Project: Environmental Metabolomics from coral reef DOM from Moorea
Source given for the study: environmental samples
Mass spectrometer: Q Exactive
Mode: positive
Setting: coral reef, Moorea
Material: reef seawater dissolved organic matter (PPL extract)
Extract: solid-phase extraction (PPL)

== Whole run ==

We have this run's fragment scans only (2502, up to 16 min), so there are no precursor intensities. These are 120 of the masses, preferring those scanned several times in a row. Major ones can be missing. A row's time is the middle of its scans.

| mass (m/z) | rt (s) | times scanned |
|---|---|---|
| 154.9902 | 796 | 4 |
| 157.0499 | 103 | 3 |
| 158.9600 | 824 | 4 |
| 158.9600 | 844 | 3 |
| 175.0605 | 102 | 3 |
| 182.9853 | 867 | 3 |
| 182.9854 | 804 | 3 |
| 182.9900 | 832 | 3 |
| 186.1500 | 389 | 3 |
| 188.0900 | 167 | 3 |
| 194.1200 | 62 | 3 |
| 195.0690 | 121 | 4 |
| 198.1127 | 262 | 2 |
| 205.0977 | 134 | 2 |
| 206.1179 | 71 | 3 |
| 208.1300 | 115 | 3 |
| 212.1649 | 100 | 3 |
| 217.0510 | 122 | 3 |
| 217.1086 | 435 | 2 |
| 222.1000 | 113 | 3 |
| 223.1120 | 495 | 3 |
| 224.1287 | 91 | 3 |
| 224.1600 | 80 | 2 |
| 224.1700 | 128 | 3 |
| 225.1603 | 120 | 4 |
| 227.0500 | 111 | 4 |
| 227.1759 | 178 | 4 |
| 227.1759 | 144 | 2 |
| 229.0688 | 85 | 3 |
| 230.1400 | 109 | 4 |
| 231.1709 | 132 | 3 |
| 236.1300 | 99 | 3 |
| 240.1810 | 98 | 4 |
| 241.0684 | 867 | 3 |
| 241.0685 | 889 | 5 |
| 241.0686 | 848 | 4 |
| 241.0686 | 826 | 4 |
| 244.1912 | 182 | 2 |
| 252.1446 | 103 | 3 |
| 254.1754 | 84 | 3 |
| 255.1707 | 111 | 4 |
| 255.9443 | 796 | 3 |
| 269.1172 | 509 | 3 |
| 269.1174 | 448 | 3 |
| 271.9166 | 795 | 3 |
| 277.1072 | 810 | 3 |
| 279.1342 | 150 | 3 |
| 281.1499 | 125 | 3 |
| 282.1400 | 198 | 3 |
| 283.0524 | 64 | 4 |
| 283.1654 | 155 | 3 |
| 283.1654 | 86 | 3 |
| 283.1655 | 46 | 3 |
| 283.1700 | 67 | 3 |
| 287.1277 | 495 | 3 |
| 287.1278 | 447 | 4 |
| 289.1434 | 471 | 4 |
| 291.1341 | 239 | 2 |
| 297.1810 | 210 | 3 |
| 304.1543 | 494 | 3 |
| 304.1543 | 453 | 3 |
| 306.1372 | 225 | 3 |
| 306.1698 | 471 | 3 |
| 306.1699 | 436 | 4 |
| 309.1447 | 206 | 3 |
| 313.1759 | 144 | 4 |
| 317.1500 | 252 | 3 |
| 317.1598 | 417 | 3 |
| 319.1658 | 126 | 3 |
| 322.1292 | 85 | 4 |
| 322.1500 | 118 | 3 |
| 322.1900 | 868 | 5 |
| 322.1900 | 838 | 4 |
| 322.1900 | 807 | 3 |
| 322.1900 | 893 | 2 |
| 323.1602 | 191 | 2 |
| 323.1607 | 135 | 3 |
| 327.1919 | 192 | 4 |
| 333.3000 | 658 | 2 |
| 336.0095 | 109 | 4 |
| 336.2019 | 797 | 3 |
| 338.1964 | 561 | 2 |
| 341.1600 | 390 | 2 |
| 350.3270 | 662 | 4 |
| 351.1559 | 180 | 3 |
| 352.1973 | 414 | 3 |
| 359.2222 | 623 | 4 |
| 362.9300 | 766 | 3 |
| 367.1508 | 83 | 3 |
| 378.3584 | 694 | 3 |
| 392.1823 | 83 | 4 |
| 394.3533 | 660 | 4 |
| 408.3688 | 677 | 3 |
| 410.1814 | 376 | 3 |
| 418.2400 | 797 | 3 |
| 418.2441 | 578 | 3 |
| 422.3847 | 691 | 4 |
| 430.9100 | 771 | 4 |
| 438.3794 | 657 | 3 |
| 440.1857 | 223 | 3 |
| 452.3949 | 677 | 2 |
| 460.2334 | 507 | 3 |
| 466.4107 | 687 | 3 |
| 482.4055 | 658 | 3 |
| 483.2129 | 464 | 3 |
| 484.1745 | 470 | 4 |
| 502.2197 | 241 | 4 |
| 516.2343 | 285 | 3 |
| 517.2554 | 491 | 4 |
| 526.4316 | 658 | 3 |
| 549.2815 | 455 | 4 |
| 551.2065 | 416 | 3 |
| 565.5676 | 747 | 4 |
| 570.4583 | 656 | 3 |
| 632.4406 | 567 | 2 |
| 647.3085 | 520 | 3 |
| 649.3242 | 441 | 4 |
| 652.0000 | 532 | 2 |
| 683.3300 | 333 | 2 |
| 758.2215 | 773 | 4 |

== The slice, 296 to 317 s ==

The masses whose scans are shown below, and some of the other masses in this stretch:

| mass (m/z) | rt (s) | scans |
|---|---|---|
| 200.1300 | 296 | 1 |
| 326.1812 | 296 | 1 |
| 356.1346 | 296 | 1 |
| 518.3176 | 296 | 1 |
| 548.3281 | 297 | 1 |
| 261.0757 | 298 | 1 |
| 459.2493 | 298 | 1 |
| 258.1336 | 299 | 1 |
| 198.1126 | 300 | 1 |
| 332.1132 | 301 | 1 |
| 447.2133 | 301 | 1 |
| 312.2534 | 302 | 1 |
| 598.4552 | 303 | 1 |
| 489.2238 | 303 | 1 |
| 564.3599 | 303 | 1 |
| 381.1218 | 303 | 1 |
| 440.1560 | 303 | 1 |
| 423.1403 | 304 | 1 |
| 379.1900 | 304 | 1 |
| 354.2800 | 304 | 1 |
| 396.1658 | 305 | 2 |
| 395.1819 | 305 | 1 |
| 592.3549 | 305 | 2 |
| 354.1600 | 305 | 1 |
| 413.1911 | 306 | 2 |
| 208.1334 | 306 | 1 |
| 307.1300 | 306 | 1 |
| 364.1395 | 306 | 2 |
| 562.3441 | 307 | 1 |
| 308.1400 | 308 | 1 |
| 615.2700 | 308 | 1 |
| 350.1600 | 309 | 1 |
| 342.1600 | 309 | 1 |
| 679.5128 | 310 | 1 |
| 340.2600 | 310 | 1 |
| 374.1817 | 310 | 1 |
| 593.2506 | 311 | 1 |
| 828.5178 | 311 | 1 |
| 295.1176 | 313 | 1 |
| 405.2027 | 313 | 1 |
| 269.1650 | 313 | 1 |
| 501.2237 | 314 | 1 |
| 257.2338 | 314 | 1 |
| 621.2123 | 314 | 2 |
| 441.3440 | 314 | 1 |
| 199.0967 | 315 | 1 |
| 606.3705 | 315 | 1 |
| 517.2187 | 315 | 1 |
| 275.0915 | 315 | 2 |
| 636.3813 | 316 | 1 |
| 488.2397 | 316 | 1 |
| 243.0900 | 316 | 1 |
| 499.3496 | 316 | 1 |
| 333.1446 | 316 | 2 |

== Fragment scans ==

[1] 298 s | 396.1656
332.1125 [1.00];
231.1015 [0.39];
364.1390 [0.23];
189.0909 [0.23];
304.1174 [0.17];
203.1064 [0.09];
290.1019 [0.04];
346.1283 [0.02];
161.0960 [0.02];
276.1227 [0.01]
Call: Ion formula C19H26NO8+; adduct and structure open. Confidence 0.97.
Fragment ions: 189.0909: C12H13O2+; 203.1064: C13H15O2+; 231.1015: C14H15O3+; 290.1019: C15H16NO5+; 304.1174: C16H18NO5+ (loss of C3H8O3); 332.1125: C17H18NO6+; 364.1390: C18H22NO7+ (loss of CH4O)

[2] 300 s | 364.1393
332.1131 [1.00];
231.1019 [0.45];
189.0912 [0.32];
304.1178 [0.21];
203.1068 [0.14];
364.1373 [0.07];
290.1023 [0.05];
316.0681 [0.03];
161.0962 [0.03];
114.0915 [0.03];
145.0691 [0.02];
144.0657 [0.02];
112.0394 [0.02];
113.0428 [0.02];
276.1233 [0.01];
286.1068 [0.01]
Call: Ion formula C18H22NO7+; adduct and structure open. Confidence 0.98.
Fragment ions: 189.0912: C12H13O2+; 203.1068: C13H15O2+; 231.1019: C14H15O3+; 290.1023: C15H16NO5+ (loss of C3H6O2); 304.1178: C16H18NO5+ (loss of C2H4O2); 332.1131: C17H18NO6+ (loss of CH4O); 364.1373: precursor

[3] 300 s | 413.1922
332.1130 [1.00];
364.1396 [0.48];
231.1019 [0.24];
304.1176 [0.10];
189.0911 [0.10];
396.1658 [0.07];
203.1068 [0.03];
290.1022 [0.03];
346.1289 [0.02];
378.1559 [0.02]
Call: Ion formula C19H29N2O8+; adduct and structure open. Confidence 0.96.
Fragment ions: 189.0911: C12H13O2+; 231.1019: C14H15O3+; 304.1176: C16H18NO5+; 332.1130: C17H18NO6+; 364.1396: C18H22NO7+; 396.1658: C19H26NO8+ (loss of NH3)

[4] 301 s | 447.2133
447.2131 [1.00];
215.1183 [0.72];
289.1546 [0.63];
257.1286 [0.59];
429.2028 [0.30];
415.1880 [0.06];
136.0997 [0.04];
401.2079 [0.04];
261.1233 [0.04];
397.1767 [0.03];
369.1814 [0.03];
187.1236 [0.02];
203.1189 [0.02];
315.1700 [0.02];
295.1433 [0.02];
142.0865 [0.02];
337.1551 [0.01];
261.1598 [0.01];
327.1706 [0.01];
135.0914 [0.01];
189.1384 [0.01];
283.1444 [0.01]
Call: Likely formula C23H30N2O7 ([M+H]+, ion C23H31N2O7+). Confidence 0.89.
Fragment ions: 215.1183: C13H15N2O+; 257.1286: C15H17N2O2+; 261.1233: C14H17N2O3+; 289.1546: C16H21N2O3+; 369.1814: C21H25N2O4+ (loss of C2H6O3); 397.1767: C22H25N2O5+; 401.2079: C22H29N2O5+ (loss of CH2O2); 415.1880: C22H27N2O6+ (loss of CH4O); 429.2028: C23H29N2O6+ (loss of H2O); 447.2131: precursor

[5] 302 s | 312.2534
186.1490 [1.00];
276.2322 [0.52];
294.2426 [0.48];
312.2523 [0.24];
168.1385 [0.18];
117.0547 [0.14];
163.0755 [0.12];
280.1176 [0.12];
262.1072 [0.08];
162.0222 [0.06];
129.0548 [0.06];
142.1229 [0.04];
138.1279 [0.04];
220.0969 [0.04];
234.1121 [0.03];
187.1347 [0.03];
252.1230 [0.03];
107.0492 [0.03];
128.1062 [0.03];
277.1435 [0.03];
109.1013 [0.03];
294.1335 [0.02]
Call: Likely formula C18H33NO3 ([M+H]+, ion C18H34NO3+). Confidence 0.84.
Fragment ions: 117.0547: C5H9O3+; 129.0548: C6H9O3+; 163.0755: C10H11O2+; 168.1385: C10H18NO+; 186.1490: C10H20NO2+; 276.2322: C18H30NO+ (loss of 2 H2O); 294.2426: C18H32NO2+ (loss of H2O); 312.2523: precursor

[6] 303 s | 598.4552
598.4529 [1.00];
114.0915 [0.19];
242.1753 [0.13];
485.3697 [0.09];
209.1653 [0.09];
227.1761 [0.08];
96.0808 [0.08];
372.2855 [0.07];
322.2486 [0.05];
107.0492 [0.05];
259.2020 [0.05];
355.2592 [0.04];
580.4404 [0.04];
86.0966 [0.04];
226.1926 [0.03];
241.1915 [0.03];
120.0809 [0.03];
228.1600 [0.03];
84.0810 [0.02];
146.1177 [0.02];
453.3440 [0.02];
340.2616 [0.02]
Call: Likely formula C31H59N5O6 ([M+H]+, ion C31H60N5O6+). Confidence 0.97.
Ranked candidates for C31H59N5O6 [M+H]+: COC(=O)CCCCCNC(=O)CCCCCNC(=O)CCCCCNC(=O)CCCCCNC(=O)CCCCCN (in silico) 0.18; none of these 0.82
Fragment ions: 84.0810: C5H10N+; 86.0966: C5H12N+; 96.0808: C6H10N+; 107.0492: C7H7O+; 114.0915: C6H12NO+; 120.0809: C8H10N+; 146.1177: C7H16NO2+; 209.1653: C12H21N2O+; 226.1926: C12H24N3O+; 227.1761: C12H23N2O2+; 228.1600: C12H22NO3+; 241.1915: C13H25N2O2+; 242.1753: C13H24NO3+; 259.2020: C13H27N2O3+; 322.2486: C18H32N3O2+; 355.2592: C19H35N2O4+; 372.2855: C19H38N3O4+; 453.3440: C24H45N4O4+; 485.3697: C25H49N4O5+; 598.4529: precursor

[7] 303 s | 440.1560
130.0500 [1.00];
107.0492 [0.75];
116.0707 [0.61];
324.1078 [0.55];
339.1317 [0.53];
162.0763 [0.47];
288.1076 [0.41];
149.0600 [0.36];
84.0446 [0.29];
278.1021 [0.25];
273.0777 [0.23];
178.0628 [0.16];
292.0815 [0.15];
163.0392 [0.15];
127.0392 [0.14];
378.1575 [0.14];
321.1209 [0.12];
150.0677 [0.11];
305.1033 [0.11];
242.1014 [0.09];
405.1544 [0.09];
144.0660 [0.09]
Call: Likely formula C20H25NO10 ([M+H]+, ion C20H26NO10+). Confidence 0.84.
Fragment ions: 84.0446: C4H6NO+; 107.0492: C7H7O+; 116.0707: C5H10NO2+; 127.0392: C6H7O3+; 130.0500: C5H8NO3+; 144.0660: C6H10NO3+; 149.0600: C9H9O2+; 150.0677: C9H10O2+•; 162.0763: C6H12NO4+; 163.0392: C9H7O3+; 178.0628: C10H10O3+•; 278.1021: C14H16NO5+; 288.1076: C12H18NO7+; 292.0815: C14H14NO6+; 305.1033: C16H17O6+; 321.1209: C16H19NO6+•; 324.1078: C15H18NO7+; 339.1317: C16H21NO7+•

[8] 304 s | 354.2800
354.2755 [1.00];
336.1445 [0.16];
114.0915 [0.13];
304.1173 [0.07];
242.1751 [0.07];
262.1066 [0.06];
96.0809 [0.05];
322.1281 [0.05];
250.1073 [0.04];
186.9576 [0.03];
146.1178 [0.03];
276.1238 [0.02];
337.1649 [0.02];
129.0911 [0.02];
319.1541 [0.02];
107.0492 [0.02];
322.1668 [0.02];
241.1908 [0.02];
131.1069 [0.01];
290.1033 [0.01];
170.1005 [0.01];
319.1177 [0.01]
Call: Small ions: 146.1178 C7H16NO2+, 131.1069 C7H15O2+, 129.0911 C7H13O2+, 114.0915 C6H12NO+, 107.0492 C7H7O+, 96.0809 C6H10N+. Formula: undetermined. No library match.

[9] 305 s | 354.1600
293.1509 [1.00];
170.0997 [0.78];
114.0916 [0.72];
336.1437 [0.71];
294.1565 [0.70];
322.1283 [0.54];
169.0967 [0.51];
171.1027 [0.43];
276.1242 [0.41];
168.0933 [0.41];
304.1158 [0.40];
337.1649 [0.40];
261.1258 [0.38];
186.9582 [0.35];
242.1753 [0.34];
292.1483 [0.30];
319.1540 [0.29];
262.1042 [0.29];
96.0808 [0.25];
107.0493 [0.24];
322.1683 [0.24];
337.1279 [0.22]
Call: Small ions: 114.0916 C6H12NO+, 107.0493 C7H7O+, 96.0808 C6H10N+. Formula: undetermined. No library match.

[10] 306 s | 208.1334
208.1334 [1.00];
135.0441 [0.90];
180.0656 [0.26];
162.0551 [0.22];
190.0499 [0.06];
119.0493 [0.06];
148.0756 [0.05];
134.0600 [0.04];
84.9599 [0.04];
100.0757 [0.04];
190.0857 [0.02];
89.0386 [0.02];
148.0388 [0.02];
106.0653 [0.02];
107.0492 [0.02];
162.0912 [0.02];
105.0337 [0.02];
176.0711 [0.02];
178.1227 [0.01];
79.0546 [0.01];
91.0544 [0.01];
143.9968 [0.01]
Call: Ion formula C12H18NO2+; adduct and structure open. Confidence 1.00. Likely class: Benzene and substituted derivatives.
Fragment ions: 100.0757: C5H10NO+; 119.0493: C8H7O+ (loss of C4H11NO); 134.0600: C8H8NO+ (loss of C4H10O); 135.0441: C8H7O2+ (loss of C4H11N); 148.0756: C9H10NO+ (loss of C3H8O); 208.1334: precursor

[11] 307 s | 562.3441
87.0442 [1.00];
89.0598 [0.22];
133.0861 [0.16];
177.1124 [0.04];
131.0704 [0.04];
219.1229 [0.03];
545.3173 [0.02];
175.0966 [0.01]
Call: Likely formula C24H48O13 ([M+NH4]+, ion C24H52NO13+). Confidence 1.00. Likely class: Organooxygen compounds.
Ranked candidates for C24H48O13 [M+NH4]+: CC(=O)OCCOCCOCCOCCOCCOCCOCCOCCOCCOCCOCCO (in silico) 0.22; none of these 0.78
Fragment ions: 87.0442: C4H7O2+; 89.0598: C4H9O2+; 133.0861: C6H13O3+; 177.1124: C8H17O4+

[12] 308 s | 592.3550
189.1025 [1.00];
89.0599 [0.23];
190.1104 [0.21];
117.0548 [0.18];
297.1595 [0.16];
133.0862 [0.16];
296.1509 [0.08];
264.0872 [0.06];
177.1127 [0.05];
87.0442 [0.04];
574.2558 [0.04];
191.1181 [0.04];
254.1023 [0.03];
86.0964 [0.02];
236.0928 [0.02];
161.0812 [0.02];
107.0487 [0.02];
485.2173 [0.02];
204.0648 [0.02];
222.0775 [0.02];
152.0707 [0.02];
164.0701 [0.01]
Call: Tentative composition C25H54NO14+. This scan alone may not settle the call.

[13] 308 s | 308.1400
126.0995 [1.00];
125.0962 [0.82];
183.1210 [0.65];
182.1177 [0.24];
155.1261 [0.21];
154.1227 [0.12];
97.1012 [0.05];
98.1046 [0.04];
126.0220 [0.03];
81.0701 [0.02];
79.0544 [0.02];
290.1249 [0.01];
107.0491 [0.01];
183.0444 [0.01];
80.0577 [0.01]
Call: Small ions: 154.1227 C9H16NO+, 125.0962 C8H13O+. Formula: undetermined. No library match.

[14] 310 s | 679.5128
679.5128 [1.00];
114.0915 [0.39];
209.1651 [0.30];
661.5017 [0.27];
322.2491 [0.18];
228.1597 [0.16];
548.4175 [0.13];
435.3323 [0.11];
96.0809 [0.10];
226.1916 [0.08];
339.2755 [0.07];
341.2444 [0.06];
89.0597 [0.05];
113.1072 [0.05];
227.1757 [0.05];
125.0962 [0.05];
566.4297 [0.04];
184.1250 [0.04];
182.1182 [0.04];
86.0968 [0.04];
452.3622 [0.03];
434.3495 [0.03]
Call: Tentative composition C36H67N6O6+. This scan alone may not settle the call. Confidence 0.79.
Fragment ions: 86.0968: C5H12N+; 96.0809: C6H10N+; 113.1072: C6H13N2+; 114.0915: C6H12NO+; 125.0962: C8H13O+; 182.1182: C10H16NO2+; 184.1250: C14H16+•; 209.1651: C12H21N2O+; 226.1916: C12H24N3O+; 227.1757: C12H23N2O2+; 228.1597: C12H22NO3+; 322.2491: C18H32N3O2+; 339.2755: C18H35N4O2+; 435.3323: C24H43N4O3+; 548.4175: C30H54N5O4+; 661.5017: C36H65N6O5+ (loss of H2O); 679.5128: precursor

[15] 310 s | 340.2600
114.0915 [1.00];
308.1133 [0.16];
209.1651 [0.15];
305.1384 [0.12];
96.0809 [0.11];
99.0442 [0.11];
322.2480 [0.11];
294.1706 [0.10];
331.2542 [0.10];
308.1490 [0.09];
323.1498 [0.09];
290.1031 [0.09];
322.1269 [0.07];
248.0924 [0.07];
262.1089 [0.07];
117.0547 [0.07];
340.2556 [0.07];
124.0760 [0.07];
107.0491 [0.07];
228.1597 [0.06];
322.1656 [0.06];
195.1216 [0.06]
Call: Likely formula C18H33N3O3 ([M+H]+, ion C18H34N3O3+). This scan alone may not settle the call. Confidence 0.83.
Ranked candidates for C18H33N3O3 [M+H]+: O=C1CCCCCNC(=O)CCCCCNC(=O)CCCCCN1 0.20; none of these 0.80
Fragment ions: 96.0809: C6H10N+; 99.0442: C5H7O2+; 107.0491: C7H7O+; 114.0915: C6H12NO+; 117.0547: C5H9O3+; 124.0760: C7H10NO+; 209.1651: C12H21N2O+; 228.1597: C12H22NO3+

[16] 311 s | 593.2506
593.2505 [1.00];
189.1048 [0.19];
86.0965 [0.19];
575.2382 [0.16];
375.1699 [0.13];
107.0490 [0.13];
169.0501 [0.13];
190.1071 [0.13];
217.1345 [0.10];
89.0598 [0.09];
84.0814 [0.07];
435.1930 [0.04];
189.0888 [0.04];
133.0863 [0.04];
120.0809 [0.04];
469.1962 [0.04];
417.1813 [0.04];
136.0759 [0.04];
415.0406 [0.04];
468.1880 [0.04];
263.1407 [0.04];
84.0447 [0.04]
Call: Small ions: 169.0501 C8H9O4+, 136.0759 C8H10NO+, 133.0863 C6H13O3+, 120.0809 C8H10N+, 107.0490 C7H7O+, 89.0598 C4H9O2+, 86.0965 C5H12N+, 84.0814 C5H10N+, 84.0447 C4H6NO+. Possible markers: 136.0759 (tyrosine immonium), 133.0863 (polyethylene glycol unit), 120.0809 (phenylalanine immonium). Formula: undetermined. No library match.

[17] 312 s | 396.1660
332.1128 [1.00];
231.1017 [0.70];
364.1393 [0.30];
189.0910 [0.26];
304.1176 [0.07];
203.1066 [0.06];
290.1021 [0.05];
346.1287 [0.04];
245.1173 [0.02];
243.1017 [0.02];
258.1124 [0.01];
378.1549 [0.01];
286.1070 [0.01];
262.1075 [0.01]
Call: Ion formula C19H26NO8+; adduct and structure open. Confidence 0.97.
Fragment ions: 189.0910: C12H13O2+; 203.1066: C13H15O2+; 231.1017: C14H15O3+; 290.1021: C15H16NO5+; 304.1176: C16H18NO5+ (loss of C3H8O3); 332.1128: C17H18NO6+; 364.1393: C18H22NO7+ (loss of CH4O)

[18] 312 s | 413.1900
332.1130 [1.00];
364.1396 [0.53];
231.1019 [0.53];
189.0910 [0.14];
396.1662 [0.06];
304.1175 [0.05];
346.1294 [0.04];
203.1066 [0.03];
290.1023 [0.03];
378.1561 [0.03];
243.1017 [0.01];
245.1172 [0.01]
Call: Likely formula C19H25NO8 ([M+NH4]+, ion C19H29N2O8+). Confidence 0.94.
Fragment ions: 189.0910: C12H13O2+; 231.1019: C14H15O3+; 304.1175: C16H18NO5+; 332.1130: C17H18NO6+; 364.1396: C18H22NO7+; 396.1662: C19H26NO8+ (loss of NH3)

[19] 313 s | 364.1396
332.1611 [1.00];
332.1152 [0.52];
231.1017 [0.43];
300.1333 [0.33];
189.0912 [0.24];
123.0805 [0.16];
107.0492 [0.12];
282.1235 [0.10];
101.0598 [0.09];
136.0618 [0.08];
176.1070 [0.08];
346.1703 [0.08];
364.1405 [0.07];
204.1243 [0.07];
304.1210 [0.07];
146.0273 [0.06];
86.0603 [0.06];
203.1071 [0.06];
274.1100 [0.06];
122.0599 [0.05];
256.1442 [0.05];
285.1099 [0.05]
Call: Likely metal adduct ion. Confidence 0.51.

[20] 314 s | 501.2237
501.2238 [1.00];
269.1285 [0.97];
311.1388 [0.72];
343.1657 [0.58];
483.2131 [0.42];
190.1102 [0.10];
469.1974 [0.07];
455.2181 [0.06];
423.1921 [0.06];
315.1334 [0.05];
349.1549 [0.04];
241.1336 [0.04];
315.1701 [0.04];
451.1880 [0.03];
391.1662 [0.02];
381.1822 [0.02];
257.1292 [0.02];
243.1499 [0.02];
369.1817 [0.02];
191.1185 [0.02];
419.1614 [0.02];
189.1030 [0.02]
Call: Likely formula C26H32N2O8 ([M+H]+, ion C26H33N2O8+). Confidence 0.73.
Fragment ions: 190.1102: C11H14N2O+•; 269.1285: C16H17N2O2+; 311.1388: C18H19N2O3+; 315.1334: C17H19N2O4+; 343.1657: C19H23N2O4+; 349.1549: C21H21N2O3+; 423.1921: C24H27N2O5+ (loss of C2H6O3); 455.2181: C25H31N2O6+ (loss of CH2O2); 469.1974: C25H29N2O7+ (loss of CH4O); 483.2131: C26H31N2O7+ (loss of H2O); 501.2238: precursor

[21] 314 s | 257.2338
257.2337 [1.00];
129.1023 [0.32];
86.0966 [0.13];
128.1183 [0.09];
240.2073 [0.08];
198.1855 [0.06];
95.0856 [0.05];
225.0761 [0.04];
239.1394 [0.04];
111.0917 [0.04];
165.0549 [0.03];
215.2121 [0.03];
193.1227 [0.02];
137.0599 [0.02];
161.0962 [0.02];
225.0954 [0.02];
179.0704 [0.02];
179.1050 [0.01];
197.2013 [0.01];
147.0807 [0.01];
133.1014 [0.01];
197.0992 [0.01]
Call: Likely formula C13H28N4O ([M+H]+, ion C13H29N4O+). Confidence 0.79.
Ranked candidates for C13H28N4O [M+H]+: CCCCCCCC(=O)NCCCCNC(=N)N (in silico) 0.11; none of these 0.89
Fragment ions: 86.0966: C5H12N+; 95.0856: C7H11+; 111.0917: C6H11N2+; 128.1183: C6H14N3+; 129.1023: C6H13N2O+; 197.2013: C12H25N2+ (loss of CH4N2O); 198.1855: C12H24NO+ (loss of CH5N3); 215.2121: C12H27N2O+ (loss of CH2N2); 240.2073: C13H26N3O+ (loss of NH3); 257.2337: precursor

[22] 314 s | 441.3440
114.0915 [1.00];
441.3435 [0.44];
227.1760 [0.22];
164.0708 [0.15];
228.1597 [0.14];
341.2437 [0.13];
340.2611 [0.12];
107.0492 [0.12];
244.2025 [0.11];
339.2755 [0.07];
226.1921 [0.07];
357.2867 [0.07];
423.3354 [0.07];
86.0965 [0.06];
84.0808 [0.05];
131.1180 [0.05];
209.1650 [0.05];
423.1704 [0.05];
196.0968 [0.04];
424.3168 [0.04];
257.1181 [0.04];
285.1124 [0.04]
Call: Likely formula C23H44N4O4 ([M+H]+, ion C23H45N4O4+). Confidence 0.84.
Fragment ions: 84.0808: C5H10N+; 86.0965: C5H12N+; 107.0492: C7H7O+; 114.0915: C6H12NO+; 131.1180: C6H15N2O+; 164.0708: C9H10NO2+; 196.0968: C10H14NO3+; 209.1650: C12H21N2O+; 226.1921: C12H24N3O+; 227.1760: C12H23N2O2+; 228.1597: C12H22NO3+; 244.2025: C12H26N3O2+; 339.2755: C18H35N4O2+; 341.2437: C18H33N2O4+; 357.2867: C18H37N4O3+ (loss of C5H8O); 424.3168: C23H42N3O4+ (loss of NH3); 441.3435: precursor

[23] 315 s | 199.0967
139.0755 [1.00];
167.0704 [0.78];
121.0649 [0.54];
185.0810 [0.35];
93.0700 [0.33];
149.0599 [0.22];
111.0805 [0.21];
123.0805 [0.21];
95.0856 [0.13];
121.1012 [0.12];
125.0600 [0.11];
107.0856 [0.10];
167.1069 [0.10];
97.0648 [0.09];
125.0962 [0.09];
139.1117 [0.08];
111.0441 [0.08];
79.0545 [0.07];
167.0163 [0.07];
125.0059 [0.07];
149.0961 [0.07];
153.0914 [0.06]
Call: Likely formula C10H14O4 ([M+H]+, ion C10H15O4+). Confidence 0.93.
Fragment ions: 79.0545: C6H7+; 93.0700: C7H9+; 95.0856: C7H11+; 97.0648: C6H9O+; 107.0856: C8H11+ (loss of C2H4O4); 111.0441: C6H7O2+ (loss of C4H8O2); 111.0805: C7H11O+ (loss of C3H4O3); 121.0649: C8H9O+ (loss of C2H6O3); 121.1012: C9H13+ (loss of CH2O4); 123.0805: C8H11O+ (loss of C2H4O3); 125.0600: C7H9O2+ (loss of C3H6O2); 125.0962: C8H13O+ (loss of C2H2O3); 139.0755: C8H11O2+ (loss of C2H4O2); 149.0599: C9H9O2+; 153.0914: C9H13O2+ (loss of CH2O2); 167.0704: C9H11O3+ (loss of CH4O); 185.0810: C9H13O4+ (loss of CH2)

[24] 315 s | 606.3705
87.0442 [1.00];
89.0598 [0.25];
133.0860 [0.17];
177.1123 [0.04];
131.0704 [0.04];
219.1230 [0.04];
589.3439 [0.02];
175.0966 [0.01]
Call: Likely formula C26H52O14 ([M+NH4]+, ion C26H56NO14+). Confidence 1.00. Likely class: Carboxylic acids and derivatives.
Ranked candidates for C26H52O14 [M+NH4]+: CC(=O)OCCOCCOCCOCCOCCOCCOCCOCCOCCOCCOCCOCCO (in silico) 0.23; none of these 0.77
Fragment ions: 87.0442: C4H7O2+; 89.0598: C4H9O2+; 131.0704: C6H11O3+; 133.0860: C6H13O3+; 177.1123: C8H17O4+

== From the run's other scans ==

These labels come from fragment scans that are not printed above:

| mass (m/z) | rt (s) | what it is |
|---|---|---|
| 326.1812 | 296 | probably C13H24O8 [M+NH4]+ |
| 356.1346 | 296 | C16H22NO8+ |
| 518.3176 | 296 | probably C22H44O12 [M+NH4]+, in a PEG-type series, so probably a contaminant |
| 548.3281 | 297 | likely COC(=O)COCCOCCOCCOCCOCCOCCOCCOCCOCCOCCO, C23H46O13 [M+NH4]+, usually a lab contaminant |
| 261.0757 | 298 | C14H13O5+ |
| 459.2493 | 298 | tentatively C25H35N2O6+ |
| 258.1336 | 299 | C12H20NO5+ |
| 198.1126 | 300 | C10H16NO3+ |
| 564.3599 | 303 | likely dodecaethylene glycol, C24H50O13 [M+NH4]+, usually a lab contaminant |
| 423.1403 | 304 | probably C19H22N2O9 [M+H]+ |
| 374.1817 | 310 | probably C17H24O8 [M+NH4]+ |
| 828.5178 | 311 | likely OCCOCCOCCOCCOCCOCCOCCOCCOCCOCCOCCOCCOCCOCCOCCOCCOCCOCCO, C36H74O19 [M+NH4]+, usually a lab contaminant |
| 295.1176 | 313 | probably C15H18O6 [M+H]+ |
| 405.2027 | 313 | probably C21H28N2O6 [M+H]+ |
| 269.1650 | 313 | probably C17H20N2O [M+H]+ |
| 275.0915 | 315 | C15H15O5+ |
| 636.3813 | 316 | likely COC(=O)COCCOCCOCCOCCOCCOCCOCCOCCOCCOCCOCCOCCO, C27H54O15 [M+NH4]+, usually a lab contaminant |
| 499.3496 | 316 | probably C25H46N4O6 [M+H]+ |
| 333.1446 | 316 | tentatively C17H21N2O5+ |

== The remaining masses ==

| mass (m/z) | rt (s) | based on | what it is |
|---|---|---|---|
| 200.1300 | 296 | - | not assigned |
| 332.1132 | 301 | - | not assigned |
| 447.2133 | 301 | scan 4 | probably C23H30N2O7 [M+H]+ |
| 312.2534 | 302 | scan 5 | probably C18H33NO3 [M+H]+ |
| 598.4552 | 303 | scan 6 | probably C31H59N5O6 [M+H]+ |
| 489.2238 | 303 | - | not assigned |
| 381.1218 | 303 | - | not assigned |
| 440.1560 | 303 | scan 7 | probably C20H25NO10 [M+H]+ |
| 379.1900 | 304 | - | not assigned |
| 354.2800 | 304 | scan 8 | not assigned |
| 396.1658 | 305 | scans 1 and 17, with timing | probably [M+H]+ of the molecule that gives 413.1911 (C19H25NO8) |
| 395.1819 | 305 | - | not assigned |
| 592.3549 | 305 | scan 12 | tentatively C25H54NO14+, in a PEG-type series, so probably a contaminant |
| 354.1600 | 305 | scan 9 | not assigned |
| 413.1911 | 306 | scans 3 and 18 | probably C19H25NO8 [M+NH4]+ |
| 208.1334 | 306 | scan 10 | C12H18NO2+ |
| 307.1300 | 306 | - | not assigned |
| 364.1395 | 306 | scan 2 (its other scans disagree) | C18H22NO7+ |
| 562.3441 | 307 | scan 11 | probably C24H48O13 [M+NH4]+, in a PEG-type series, so probably a contaminant |
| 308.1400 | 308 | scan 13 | not assigned |
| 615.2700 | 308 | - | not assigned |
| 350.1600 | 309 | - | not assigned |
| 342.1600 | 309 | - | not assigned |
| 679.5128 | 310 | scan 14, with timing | probably [2M+H]+ of the molecule that gives 340.2600 (C18H33N3O3) |
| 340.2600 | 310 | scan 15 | probably C18H33N3O3 [M+H]+ |
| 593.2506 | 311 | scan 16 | not assigned |
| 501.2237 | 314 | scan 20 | probably C26H32N2O8 [M+H]+ |
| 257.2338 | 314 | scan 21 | probably C13H28N4O [M+H]+ |
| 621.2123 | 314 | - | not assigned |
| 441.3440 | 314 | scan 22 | probably C23H44N4O4 [M+H]+ |
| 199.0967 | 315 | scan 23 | probably C10H14O4 [M+H]+ |
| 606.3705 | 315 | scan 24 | probably C26H52O14 [M+NH4]+, in a PEG-type series, so probably a contaminant |
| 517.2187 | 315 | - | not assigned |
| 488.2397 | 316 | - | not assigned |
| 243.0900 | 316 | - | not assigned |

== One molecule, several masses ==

- At 306 s, 2 masses probably come from one molecule, C19H25NO8: 413.1911 [M+NH4]+ and 396.1658 [M+H]+.
- At 310 s, 2 masses probably come from one molecule, C18H33N3O3: 340.2600 [M+H]+ and 679.5128 [2M+H]+.